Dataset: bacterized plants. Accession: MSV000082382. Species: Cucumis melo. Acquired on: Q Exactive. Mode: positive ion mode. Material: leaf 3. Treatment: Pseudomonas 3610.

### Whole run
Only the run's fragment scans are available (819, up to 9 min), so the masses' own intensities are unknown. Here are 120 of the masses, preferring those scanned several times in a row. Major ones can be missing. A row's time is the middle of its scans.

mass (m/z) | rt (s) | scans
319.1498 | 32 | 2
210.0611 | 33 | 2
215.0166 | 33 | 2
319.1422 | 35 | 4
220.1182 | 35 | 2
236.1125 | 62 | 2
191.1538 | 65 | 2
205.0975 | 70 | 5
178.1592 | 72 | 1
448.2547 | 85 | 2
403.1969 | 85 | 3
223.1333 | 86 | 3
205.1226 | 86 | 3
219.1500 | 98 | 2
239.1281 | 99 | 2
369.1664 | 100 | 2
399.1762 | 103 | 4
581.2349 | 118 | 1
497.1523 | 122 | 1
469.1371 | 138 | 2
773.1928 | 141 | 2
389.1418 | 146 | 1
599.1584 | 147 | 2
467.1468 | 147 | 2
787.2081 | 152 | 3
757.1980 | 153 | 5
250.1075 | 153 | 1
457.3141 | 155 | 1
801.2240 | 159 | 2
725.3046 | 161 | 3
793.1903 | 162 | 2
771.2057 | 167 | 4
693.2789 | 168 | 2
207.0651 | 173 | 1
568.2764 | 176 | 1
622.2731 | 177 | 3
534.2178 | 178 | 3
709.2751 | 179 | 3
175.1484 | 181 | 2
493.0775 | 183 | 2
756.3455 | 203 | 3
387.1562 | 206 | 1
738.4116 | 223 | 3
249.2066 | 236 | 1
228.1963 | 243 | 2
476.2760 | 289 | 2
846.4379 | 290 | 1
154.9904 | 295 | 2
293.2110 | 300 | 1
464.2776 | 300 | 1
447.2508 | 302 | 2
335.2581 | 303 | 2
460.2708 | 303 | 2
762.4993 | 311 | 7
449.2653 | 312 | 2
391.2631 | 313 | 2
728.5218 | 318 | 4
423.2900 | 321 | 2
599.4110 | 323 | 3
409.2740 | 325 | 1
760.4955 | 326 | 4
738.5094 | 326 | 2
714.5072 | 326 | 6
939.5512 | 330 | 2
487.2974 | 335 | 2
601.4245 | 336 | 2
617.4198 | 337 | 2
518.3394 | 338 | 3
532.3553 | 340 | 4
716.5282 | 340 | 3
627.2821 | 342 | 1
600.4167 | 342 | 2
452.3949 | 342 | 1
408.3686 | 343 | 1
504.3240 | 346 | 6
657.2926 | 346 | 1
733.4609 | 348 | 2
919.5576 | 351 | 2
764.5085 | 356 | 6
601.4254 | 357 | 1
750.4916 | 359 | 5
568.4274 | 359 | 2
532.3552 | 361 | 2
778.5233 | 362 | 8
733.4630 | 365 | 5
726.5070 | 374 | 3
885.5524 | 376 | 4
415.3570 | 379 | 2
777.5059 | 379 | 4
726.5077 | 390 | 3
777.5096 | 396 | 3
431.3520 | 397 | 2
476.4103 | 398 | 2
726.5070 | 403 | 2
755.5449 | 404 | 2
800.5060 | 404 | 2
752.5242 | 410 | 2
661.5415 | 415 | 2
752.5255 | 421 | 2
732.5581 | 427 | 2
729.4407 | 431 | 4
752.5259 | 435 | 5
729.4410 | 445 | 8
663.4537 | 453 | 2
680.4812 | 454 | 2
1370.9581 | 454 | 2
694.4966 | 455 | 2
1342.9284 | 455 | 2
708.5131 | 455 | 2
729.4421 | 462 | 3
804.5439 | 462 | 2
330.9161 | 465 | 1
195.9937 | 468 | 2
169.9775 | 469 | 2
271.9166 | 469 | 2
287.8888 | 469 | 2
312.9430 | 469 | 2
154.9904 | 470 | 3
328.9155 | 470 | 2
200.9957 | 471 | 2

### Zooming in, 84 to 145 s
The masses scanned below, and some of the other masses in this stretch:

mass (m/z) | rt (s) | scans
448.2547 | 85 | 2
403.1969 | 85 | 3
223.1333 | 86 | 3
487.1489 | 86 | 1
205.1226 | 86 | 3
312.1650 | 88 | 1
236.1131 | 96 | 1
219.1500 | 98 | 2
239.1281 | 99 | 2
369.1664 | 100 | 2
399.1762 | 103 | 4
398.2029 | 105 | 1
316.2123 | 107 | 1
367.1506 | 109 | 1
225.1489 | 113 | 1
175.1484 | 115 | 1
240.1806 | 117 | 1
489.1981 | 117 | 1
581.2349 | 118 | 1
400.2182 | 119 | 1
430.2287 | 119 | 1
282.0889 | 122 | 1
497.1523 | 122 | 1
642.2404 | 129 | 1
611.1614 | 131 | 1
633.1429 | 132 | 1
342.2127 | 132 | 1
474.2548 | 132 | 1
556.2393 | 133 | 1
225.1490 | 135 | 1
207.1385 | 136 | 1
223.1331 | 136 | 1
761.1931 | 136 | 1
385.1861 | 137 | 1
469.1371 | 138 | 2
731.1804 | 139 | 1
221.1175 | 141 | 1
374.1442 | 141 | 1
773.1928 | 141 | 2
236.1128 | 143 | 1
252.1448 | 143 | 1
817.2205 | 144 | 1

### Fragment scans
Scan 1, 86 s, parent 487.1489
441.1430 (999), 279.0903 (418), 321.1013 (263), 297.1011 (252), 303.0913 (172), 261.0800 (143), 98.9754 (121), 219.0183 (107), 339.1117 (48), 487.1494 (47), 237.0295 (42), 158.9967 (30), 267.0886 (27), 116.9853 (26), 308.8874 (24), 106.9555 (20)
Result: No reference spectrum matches. Candidate ion formulas, none certain: C19H27N4O9S+, score 0.08. Losses from the precursor: CH2O2 to 441.1430.

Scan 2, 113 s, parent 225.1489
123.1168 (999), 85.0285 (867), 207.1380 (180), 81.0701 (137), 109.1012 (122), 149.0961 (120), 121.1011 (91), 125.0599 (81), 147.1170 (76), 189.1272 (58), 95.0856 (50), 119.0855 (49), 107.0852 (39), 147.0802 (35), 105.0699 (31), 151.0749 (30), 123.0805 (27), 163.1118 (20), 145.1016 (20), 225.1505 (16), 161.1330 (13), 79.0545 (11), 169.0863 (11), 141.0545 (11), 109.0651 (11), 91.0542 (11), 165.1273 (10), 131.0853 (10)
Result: The ion is C13H21O3+.
Peak assignments:
  81.0701: C6H9+
  85.0285: C4H5O2+
  95.0856: C7H11+
  109.1012: C8H13+
  119.0855: C9H11+
  121.1011: C9H13+
  123.1168: C9H15+
  125.0599: C7H9O2+
  147.1170: C11H15+
  149.0961: C10H13O+
  189.1272: C13H17O+
  207.1380: C13H19O2+
  225.1505: C13H21O3+ precursor

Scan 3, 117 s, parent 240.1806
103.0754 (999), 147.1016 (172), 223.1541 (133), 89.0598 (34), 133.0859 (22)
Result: C10H22O5, seen as [M+NH4]+; assigned to Tetraglyme, COCCOCCOCCOCCOC. Likely class: Organooxygen compounds.
Peak assignments:
  103.0754: C5H11O2+ from *CCOCCOC
  147.1016: C7H15O3+ from *CCOCCOCCOC
  223.1541: C10H23O5+
Ranked candidates for C10H22O5 [M+NH4]+:
  0.97 Tetraglyme, COCCOCCOCCOCCOC
  0.03 other

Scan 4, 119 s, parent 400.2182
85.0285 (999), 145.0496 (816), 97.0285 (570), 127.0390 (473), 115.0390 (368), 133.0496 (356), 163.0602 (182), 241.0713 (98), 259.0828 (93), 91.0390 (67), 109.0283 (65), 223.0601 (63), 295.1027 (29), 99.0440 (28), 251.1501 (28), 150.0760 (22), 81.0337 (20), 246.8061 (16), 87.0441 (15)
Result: Ion C16H34NO10+, likely [M+NH4]+ of C16H30O10; structure open. Likely class: Fatty Acyls.
Peak assignments:
  85.0285: C4H5O2+
  91.0390: C3H7O3+
  97.0285: C5H5O2+
  109.0283: C6H5O2+
  115.0390: C5H7O3+
  127.0390: C6H7O3+
  133.0496: C5H9O4+
  145.0496: C6H9O4+
  163.0602: C6H11O5+
Ranked candidates for C16H30O10 [M+NH4]+:
  0.10 CC(C)CCOC1OC(COC2OCC(O)C(O)C2O)C(O)C(O)C1O
  0.08 CCCCCOC1OC(COC2OCC(O)C(O)C2O)C(O)C(O)C1O (in silico)
  0.82 other

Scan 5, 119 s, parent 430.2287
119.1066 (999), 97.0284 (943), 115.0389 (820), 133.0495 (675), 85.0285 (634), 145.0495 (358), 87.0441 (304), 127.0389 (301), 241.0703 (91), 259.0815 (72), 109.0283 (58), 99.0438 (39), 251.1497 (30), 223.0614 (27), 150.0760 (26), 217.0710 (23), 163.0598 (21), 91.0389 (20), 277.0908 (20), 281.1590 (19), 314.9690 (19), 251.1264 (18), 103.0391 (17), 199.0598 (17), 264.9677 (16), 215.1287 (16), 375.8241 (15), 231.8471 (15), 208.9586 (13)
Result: Level 3: related to the [M+NH4]+ ion of 3-Hexenylvicianoside, CCC=CCCOC1OC(COC2OCC(O)C(O)C2O)C(O)C(O)C1O, with +H2O (+18.0106 Da). Ion formula C17H36NO11+. The scaffold is a hypothesis.
Peak assignments:
  85.0285: C4H5O2+
  87.0441: C4H7O2+
  91.0389: C3H7O3+
  97.0284: C5H5O2+
  99.0438: C5H7O2+
  103.0391: C4H7O3+
  109.0283: C6H5O2+
  115.0389: C5H7O3+
  119.1066: C6H15O2+
  127.0389: C6H7O3+
  133.0495: C5H9O4+
  145.0495: C6H9O4+
  150.0760: C5H12NO4+
  163.0598: C6H11O5+
  199.0598: C9H11O5+
  215.1287: C11H19O4+
  217.0710: C9H13O6+
  251.1497: C11H23O6+
  281.1590: C12H25O7+

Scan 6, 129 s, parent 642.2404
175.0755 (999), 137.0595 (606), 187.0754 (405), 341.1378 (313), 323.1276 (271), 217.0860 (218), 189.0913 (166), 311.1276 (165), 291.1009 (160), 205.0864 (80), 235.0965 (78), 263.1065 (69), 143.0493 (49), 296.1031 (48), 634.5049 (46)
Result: Ion C29H40NO15+, likely [M+NH4]+ of C29H36O15; structure open. Likely class: Lignan glycosides.
Peak assignments:
  137.0595: C8H9O2+
  143.0493: C10H7O+
  175.0755: C11H11O2+
  187.0754: C12H11O2+
  189.0913: C12H13O2+
  205.0864: C12H13O3+
  217.0860: C13H13O3+
  235.0965: C13H15O4+
  263.1065: C18H15O2+
  291.1009: C19H15O3+
  311.1276: C19H19O4+
  323.1276: C20H19O4+
  341.1378: C20H21O5+

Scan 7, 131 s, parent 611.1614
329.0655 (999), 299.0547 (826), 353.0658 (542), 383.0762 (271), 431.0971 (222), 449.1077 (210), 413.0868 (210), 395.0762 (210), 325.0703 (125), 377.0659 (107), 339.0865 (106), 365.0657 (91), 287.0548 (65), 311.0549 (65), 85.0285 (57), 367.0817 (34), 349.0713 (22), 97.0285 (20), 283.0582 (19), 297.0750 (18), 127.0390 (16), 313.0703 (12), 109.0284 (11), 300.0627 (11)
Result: The ion is C27H31O16+. Likely class: Flavonoids.
Peak assignments:
  85.0285: C4H5O2+
  287.0548: C15H11O6+
  299.0547: C16H11O6+
  311.0549: C17H11O6+
  325.0703: C18H13O6+
  329.0655: C17H13O7+
  339.0865: C19H15O6+
  353.0658: C19H13O7+
  383.0762: C20H15O8+
  413.0868: C21H17O9+
  431.0971: C21H19O10+
  449.1077: C21H21O11+

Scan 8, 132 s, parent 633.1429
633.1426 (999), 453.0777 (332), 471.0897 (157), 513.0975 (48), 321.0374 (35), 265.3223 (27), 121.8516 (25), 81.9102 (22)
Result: Tentatively Lutonarin, O=c1cc(-c2ccc(O)c(O)c2)oc2cc(OC3OC(CO)C(O)C(O)C3O)c(C3OC(CO)C(O)C(O)C3O)c(O)c12 or a related isomer (C27H30O16, [M+Na]+). Likely class: Flavonoids.
Peak assignments:
  321.0374: C16H10NaO6+
  453.0777: C21H18NaO10+
  471.0897: C21H20NaO11+
  633.1426: C27H30NaO16+ precursor
Ranked candidates for C27H30O16 [M+Na]+:
  0.19 Lutonarin, O=c1cc(-c2ccc(O)c(O)c2)oc2cc(OC3OC(CO)C(O)C(O)C3O)c(C3OC(CO)C(O)C(O)C3O)c(O)c12
  0.06 Meloside L, O=c1cc(-c2ccc(O)c(O)c2)oc2cc(O)c(C3OC(CO)C(O)C(O)C3OC3OC(CO)C(O)C(O)C3O)c(O)c12
  0.04 2''-O-Galactopyranosylorientin, O=c1cc(-c2ccc(O)c(O)c2)oc2c(C3OC(CO)C(O)C(O)C3OC3OC(CO)C(O)C(O)C3O)c(O)cc(O)c12
  0.71 other

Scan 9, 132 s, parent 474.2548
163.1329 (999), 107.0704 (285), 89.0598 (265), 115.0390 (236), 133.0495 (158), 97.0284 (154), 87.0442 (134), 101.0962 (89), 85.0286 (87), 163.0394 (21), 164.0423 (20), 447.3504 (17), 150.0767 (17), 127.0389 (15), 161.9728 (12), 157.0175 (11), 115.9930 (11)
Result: Ion C19H40NO12+, likely [M+NH4]+ of C19H36O12; structure open. Likely class: Organooxygen compounds.
Peak assignments:
  85.0286: C4H5O2+
  87.0442: C4H7O2+
  89.0598: C4H9O2+
  97.0284: C5H5O2+
  101.0962: C6H13O+
  107.0704: C4H11O3+
  115.0390: C5H7O3+
  133.0495: C5H9O4+
  163.1329: C8H19O3+

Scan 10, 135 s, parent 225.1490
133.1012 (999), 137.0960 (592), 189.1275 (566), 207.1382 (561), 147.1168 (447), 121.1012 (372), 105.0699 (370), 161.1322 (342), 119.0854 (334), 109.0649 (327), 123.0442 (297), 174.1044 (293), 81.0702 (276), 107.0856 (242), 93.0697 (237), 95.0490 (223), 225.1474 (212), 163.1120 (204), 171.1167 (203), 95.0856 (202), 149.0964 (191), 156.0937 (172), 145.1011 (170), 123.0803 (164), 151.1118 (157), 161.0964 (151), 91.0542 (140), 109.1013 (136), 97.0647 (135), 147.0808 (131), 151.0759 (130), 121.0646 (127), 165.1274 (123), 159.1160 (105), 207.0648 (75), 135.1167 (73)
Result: The ion is C13H21O3+.
Peak assignments:
  81.0702: C6H9+
  91.0542: C7H7+
  93.0697: C7H9+
  95.0490: C6H7O+
  95.0856: C7H11+
  97.0647: C6H9O+
  105.0699: C8H9+
  107.0856: C8H11+
  109.0649: C7H9O+
  109.1013: C8H13+
  119.0854: C9H11+
  121.0646: C8H9O+
  121.1012: C9H13+
  123.0442: C7H7O2+
  123.0803: C8H11O+
  133.1012: C10H13+
  135.1167: C10H15+
  137.0960: C9H13O+
  145.1011: C11H13+
  147.0808: C10H11O+
  147.1168: C11H15+
  149.0964: C10H13O+
  151.0759: C9H11O2+
  151.1118: C10H15O+
  156.0937: C12H12+•
  159.1160: C12H15+
  161.0964: C11H13O+
  161.1322: C12H17+
  163.1120: C11H15O+
  165.1274: C11H17O+
  171.1167: C13H15+
  174.1044: C12H14O+•
  189.1275: C13H17O+
  207.1382: C13H19O2+
  225.1474: C13H21O3+ precursor

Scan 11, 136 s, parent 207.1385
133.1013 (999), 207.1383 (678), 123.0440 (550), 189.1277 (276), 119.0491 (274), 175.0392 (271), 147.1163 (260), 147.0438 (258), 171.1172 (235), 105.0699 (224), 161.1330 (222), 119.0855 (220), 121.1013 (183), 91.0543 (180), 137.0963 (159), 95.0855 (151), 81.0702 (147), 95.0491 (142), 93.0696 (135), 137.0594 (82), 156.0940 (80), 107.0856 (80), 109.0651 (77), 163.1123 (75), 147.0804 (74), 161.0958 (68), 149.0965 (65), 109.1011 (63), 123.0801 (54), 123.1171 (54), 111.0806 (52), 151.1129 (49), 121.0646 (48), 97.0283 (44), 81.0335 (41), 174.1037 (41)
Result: The ion is C13H19O2+.
Peak assignments:
  81.0335: C5H5O+
  81.0702: C6H9+
  91.0543: C7H7+
  93.0696: C7H9+
  95.0491: C6H7O+
  95.0855: C7H11+
  97.0283: C5H5O2+
  105.0699: C8H9+
  107.0856: C8H11+
  109.0651: C7H9O+
  109.1011: C8H13+
  111.0806: C7H11O+
  119.0491: C8H7O+
  119.0855: C9H11+
  121.0646: C8H9O+
  121.1013: C9H13+
  123.0440: C7H7O2+
  123.0801: C8H11O+
  123.1171: C9H15+
  133.1013: C10H13+
  137.0594: C8H9O2+
  137.0963: C9H13O+
  147.0804: C10H11O+
  147.1163: C11H15+
  149.0965: C10H13O+
  161.0958: C11H13O+
  161.1330: C12H17+
  163.1123: C11H15O+
  171.1172: C13H15+
  189.1277: C13H17O+
  207.1383: C13H19O2+ precursor

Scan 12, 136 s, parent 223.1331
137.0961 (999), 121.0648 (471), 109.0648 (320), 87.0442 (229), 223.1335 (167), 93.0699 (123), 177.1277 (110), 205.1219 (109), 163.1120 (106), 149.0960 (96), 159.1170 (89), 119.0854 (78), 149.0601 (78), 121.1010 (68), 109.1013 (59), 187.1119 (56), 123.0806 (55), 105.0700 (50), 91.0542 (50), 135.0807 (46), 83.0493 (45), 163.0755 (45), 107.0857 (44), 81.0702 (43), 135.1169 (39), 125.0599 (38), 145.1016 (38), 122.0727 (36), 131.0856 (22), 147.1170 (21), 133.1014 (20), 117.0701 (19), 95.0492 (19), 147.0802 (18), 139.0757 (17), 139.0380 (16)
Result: The ion is C13H19O3+.
Peak assignments:
  81.0702: C6H9+
  83.0493: C5H7O+
  87.0442: C4H7O2+
  91.0542: C7H7+
  93.0699: C7H9+
  105.0700: C8H9+
  107.0857: C8H11+
  109.0648: C7H9O+
  109.1013: C8H13+
  119.0854: C9H11+
  121.0648: C8H9O+
  121.1010: C9H13+
  123.0806: C8H11O+
  135.0807: C9H11O+
  137.0961: C9H13O+
  149.0601: C9H9O2+
  149.0960: C10H13O+
  159.1170: C12H15+
  163.0755: C10H11O2+
  163.1120: C11H15O+
  177.1277: C12H17O+
  187.1119: C13H15O+
  205.1219: C13H17O2+
  223.1335: C13H19O3+ precursor

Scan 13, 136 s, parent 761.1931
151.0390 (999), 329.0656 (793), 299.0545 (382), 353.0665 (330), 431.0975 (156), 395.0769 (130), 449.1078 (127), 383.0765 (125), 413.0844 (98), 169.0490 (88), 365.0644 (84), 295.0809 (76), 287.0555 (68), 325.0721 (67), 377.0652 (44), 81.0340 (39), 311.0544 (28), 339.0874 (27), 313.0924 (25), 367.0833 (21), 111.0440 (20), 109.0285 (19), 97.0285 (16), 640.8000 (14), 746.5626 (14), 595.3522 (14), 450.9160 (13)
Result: Ion C35H37O19+, likely [M+H]+ of C35H36O19; structure open. Likely class: Flavonoids.
Peak assignments:
  151.0390: C8H7O3+
  169.0490: C8H9O4+
  287.0555: C15H11O6+
  295.0809: C14H15O7+
  299.0545: C16H11O6+
  325.0721: C18H13O6+
  329.0656: C17H13O7+
  353.0665: C19H13O7+
  365.0644: C20H13O7+
  377.0652: C21H13O7+
  383.0765: C20H15O8+
  395.0769: C21H15O8+
  431.0975: C21H19O10+
  449.1078: C21H21O11+
Ranked candidates for C35H36O19 [M+H]+:
  0.16 COc1cc(C(=O)OCC2OC(OC3C(c4c(O)cc5oc(-c6ccc(O)c(O)c6)cc(=O)c5c4O)OC(CO)C(O)C3O)C(O)C(O)C2O)ccc1O (in silico)
  0.06 COc1cc(C(=O)OCC2OC(Oc3cc4oc(-c5ccc(O)c(O)c5)cc(=O)c4c(O)c3C3OC(CO)C(O)C(O)C3O)C(O)C(O)C2O)ccc1O (in silico)
  0.78 other

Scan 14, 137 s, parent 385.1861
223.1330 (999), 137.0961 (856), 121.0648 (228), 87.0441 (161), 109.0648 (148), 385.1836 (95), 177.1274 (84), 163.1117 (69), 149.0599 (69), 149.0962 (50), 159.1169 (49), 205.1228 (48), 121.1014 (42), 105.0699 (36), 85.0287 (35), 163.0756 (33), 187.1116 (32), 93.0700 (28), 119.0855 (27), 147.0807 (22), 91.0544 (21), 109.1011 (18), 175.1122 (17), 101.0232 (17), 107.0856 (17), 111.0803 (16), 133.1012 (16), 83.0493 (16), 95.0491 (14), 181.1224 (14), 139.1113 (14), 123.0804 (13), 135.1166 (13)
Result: Ion C19H29O8+, likely [M+H]+ of C19H28O8; structure open.
Peak assignments:
  87.0441: C4H7O2+
  109.0648: C7H9O+
  121.0648: C8H9O+
  121.1014: C9H13+
  137.0961: C9H13O+
  149.0599: C9H9O2+
  149.0962: C10H13O+
  159.1169: C12H15+
  163.1117: C11H15O+
  177.1274: C12H17O+
  205.1228: C13H17O2+
  223.1330: C13H19O3+
  385.1836: C19H29O8+ precursor
Ranked candidates for C19H28O8 [M+H]+:
  0.10 CC1=CC(=O)CC(C)(C)C1C=CC(=O)COC1OC(CO)C(O)C(O)C1O (in silico)
  0.07 Excoecarioside B, CC1C=CC2(O1)C(COC1OC(CO)C(O)C(O)C1O)=CC(=O)CC2(C)C
  0.83 other

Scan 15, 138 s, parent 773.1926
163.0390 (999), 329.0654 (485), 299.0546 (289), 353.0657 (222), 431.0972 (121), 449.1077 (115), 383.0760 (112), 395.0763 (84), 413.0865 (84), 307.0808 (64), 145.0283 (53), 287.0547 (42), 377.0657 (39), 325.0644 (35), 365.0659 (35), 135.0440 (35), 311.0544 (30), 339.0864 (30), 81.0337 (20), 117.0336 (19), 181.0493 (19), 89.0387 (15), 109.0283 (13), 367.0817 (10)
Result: Ion C36H37O19+, likely [M+H]+ of C36H36O19; structure open. Likely class: Flavonoids.
Peak assignments:
  145.0283: C9H5O2+
  163.0390: C9H7O3+
  287.0547: C15H11O6+
  299.0546: C16H11O6+
  307.0808: C15H15O7+
  329.0654: C17H13O7+
  353.0657: C19H13O7+
  383.0760: C20H15O8+
  395.0763: C21H15O8+
  413.0865: C21H17O9+
  431.0972: C21H19O10+
  449.1077: C21H21O11+
Ranked candidates for C36H36O19 [M+H]+:
  0.14 O=C(C=Cc1ccc(O)c(O)c1)OCC1OC(OC2C(c3c(O)cc4oc(-c5ccc(O)c(O)c5)cc(=O)c4c3O)OC(CO)C(O)C2O)C(O)C(O)C1O (in silico)
  0.06 O=C(C=Cc1ccc(O)c(O)c1)OCC1OC(Oc2cc3oc(-c4ccc(O)c(O)c4)cc(=O)c3c(O)c2C2OC(CO)C(O)C(O)C2O)C(O)C(O)C1O (in silico)
  0.80 other

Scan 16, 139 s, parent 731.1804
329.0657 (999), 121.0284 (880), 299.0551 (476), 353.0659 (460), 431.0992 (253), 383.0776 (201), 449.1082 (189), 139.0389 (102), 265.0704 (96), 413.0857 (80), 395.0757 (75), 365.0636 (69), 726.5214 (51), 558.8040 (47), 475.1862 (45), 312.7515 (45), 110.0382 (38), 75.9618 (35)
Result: Ion C34H35O18+, likely [M+H]+ of C34H34O18; structure open. Likely class: Flavonoids.
Peak assignments:
  121.0284: C7H5O2+
  139.0389: C7H7O3+
  265.0704: C13H13O6+
  299.0551: C16H11O6+
  329.0657: C17H13O7+
  353.0659: C19H13O7+
  383.0776: C20H15O8+
  395.0757: C21H15O8+
  413.0857: C21H17O9+
  431.0992: C21H19O10+
  449.1082: C21H21O11+

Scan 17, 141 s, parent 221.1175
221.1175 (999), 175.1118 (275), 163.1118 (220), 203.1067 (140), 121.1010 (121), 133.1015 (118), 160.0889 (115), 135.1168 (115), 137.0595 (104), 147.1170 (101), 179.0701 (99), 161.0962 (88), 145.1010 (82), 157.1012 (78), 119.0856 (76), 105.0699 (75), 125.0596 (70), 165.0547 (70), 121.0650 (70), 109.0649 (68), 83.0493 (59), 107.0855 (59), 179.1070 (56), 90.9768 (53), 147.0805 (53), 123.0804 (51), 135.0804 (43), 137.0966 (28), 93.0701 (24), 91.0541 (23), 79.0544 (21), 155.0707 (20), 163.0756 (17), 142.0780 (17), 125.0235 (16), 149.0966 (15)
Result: Ion C13H17O3+, likely [M+H]+ of C13H16O3; structure open.
Peak assignments:
  79.0544: C6H7+
  83.0493: C5H7O+
  91.0541: C7H7+
  93.0701: C7H9+
  105.0699: C8H9+
  107.0855: C8H11+
  109.0649: C7H9O+
  119.0856: C9H11+
  121.0650: C8H9O+
  121.1010: C9H13+
  123.0804: C8H11O+
  125.0235: C6H5O3+
  125.0596: C7H9O2+
  133.1015: C10H13+
  135.0804: C9H11O+
  135.1168: C10H15+
  137.0595: C8H9O2+
  137.0966: C9H13O+
  145.1010: C11H13+
  147.0805: C10H11O+
  147.1170: C11H15+
  149.0966: C10H13O+
  155.0707: C8H11O3+
  157.1012: C12H13+
  160.0889: C11H12O+•
  161.0962: C11H13O+
  163.0756: C10H11O2+
  163.1118: C11H15O+
  165.0547: C9H9O3+
  175.1118: C12H15O+
  179.0701: C10H11O3+
  179.1070: C11H15O2+
  203.1067: C13H15O2+
  221.1175: C13H17O3+ precursor

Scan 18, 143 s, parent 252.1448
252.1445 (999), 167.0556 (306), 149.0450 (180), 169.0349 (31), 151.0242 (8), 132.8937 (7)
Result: Reads as siloxane background ion.

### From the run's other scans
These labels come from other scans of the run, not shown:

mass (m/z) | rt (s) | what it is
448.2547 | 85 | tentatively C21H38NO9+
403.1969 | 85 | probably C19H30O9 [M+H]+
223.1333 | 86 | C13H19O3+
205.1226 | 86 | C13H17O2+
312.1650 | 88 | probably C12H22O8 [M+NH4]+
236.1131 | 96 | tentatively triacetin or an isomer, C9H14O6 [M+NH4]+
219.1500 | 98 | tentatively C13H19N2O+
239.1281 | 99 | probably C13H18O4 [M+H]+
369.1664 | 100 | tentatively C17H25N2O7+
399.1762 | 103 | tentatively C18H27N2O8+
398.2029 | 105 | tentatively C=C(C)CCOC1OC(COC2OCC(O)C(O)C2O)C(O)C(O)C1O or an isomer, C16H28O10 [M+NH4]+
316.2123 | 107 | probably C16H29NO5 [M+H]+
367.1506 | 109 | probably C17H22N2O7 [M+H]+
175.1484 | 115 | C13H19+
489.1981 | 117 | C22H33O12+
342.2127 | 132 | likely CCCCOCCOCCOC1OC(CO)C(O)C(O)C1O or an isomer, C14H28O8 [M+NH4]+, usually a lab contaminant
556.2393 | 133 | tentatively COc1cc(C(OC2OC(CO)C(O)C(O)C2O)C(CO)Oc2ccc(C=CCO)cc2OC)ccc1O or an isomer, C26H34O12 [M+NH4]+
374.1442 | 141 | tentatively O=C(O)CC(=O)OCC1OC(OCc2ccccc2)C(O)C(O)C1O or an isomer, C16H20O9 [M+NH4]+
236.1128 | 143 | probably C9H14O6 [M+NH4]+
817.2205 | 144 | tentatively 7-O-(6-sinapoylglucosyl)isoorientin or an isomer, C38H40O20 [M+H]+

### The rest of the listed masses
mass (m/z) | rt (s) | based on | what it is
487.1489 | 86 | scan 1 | unassigned
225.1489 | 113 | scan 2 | C13H21O3+
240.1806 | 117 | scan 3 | Tetraglyme, C10H22O5 [M+NH4]+, usually a lab contaminant
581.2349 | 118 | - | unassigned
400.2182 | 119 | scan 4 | probably C16H30O10 [M+NH4]+
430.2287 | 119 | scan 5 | C17H36NO11+
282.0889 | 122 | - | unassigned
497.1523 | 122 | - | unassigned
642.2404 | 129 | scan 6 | probably C29H36O15 [M+NH4]+
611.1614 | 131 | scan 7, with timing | probably [M+H]+ of the molecule that gives 633.1429 (tentatively Lutonarin or an isomer)
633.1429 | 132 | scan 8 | tentatively Lutonarin or an isomer, C27H30O16 [M+Na]+
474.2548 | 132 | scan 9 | probably C19H36O12 [M+NH4]+
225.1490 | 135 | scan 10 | C13H21O3+
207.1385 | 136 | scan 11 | C13H19O2+
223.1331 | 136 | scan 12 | C13H19O3+
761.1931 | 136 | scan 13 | probably C35H36O19 [M+H]+
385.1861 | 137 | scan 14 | probably C19H28O8 [M+H]+
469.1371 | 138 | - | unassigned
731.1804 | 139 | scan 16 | probably C34H34O18 [M+H]+
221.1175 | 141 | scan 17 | probably C13H16O3 [M+H]+
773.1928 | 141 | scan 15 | probably C36H36O19 [M+H]+
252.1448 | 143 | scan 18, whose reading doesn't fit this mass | unassigned

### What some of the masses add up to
- At 132 s, 2 masses probably come from one molecule, tentatively Lutonarin or an isomer (C27H30O16): 633.1429 [M+Na]+ and 611.1614 [M+H]+.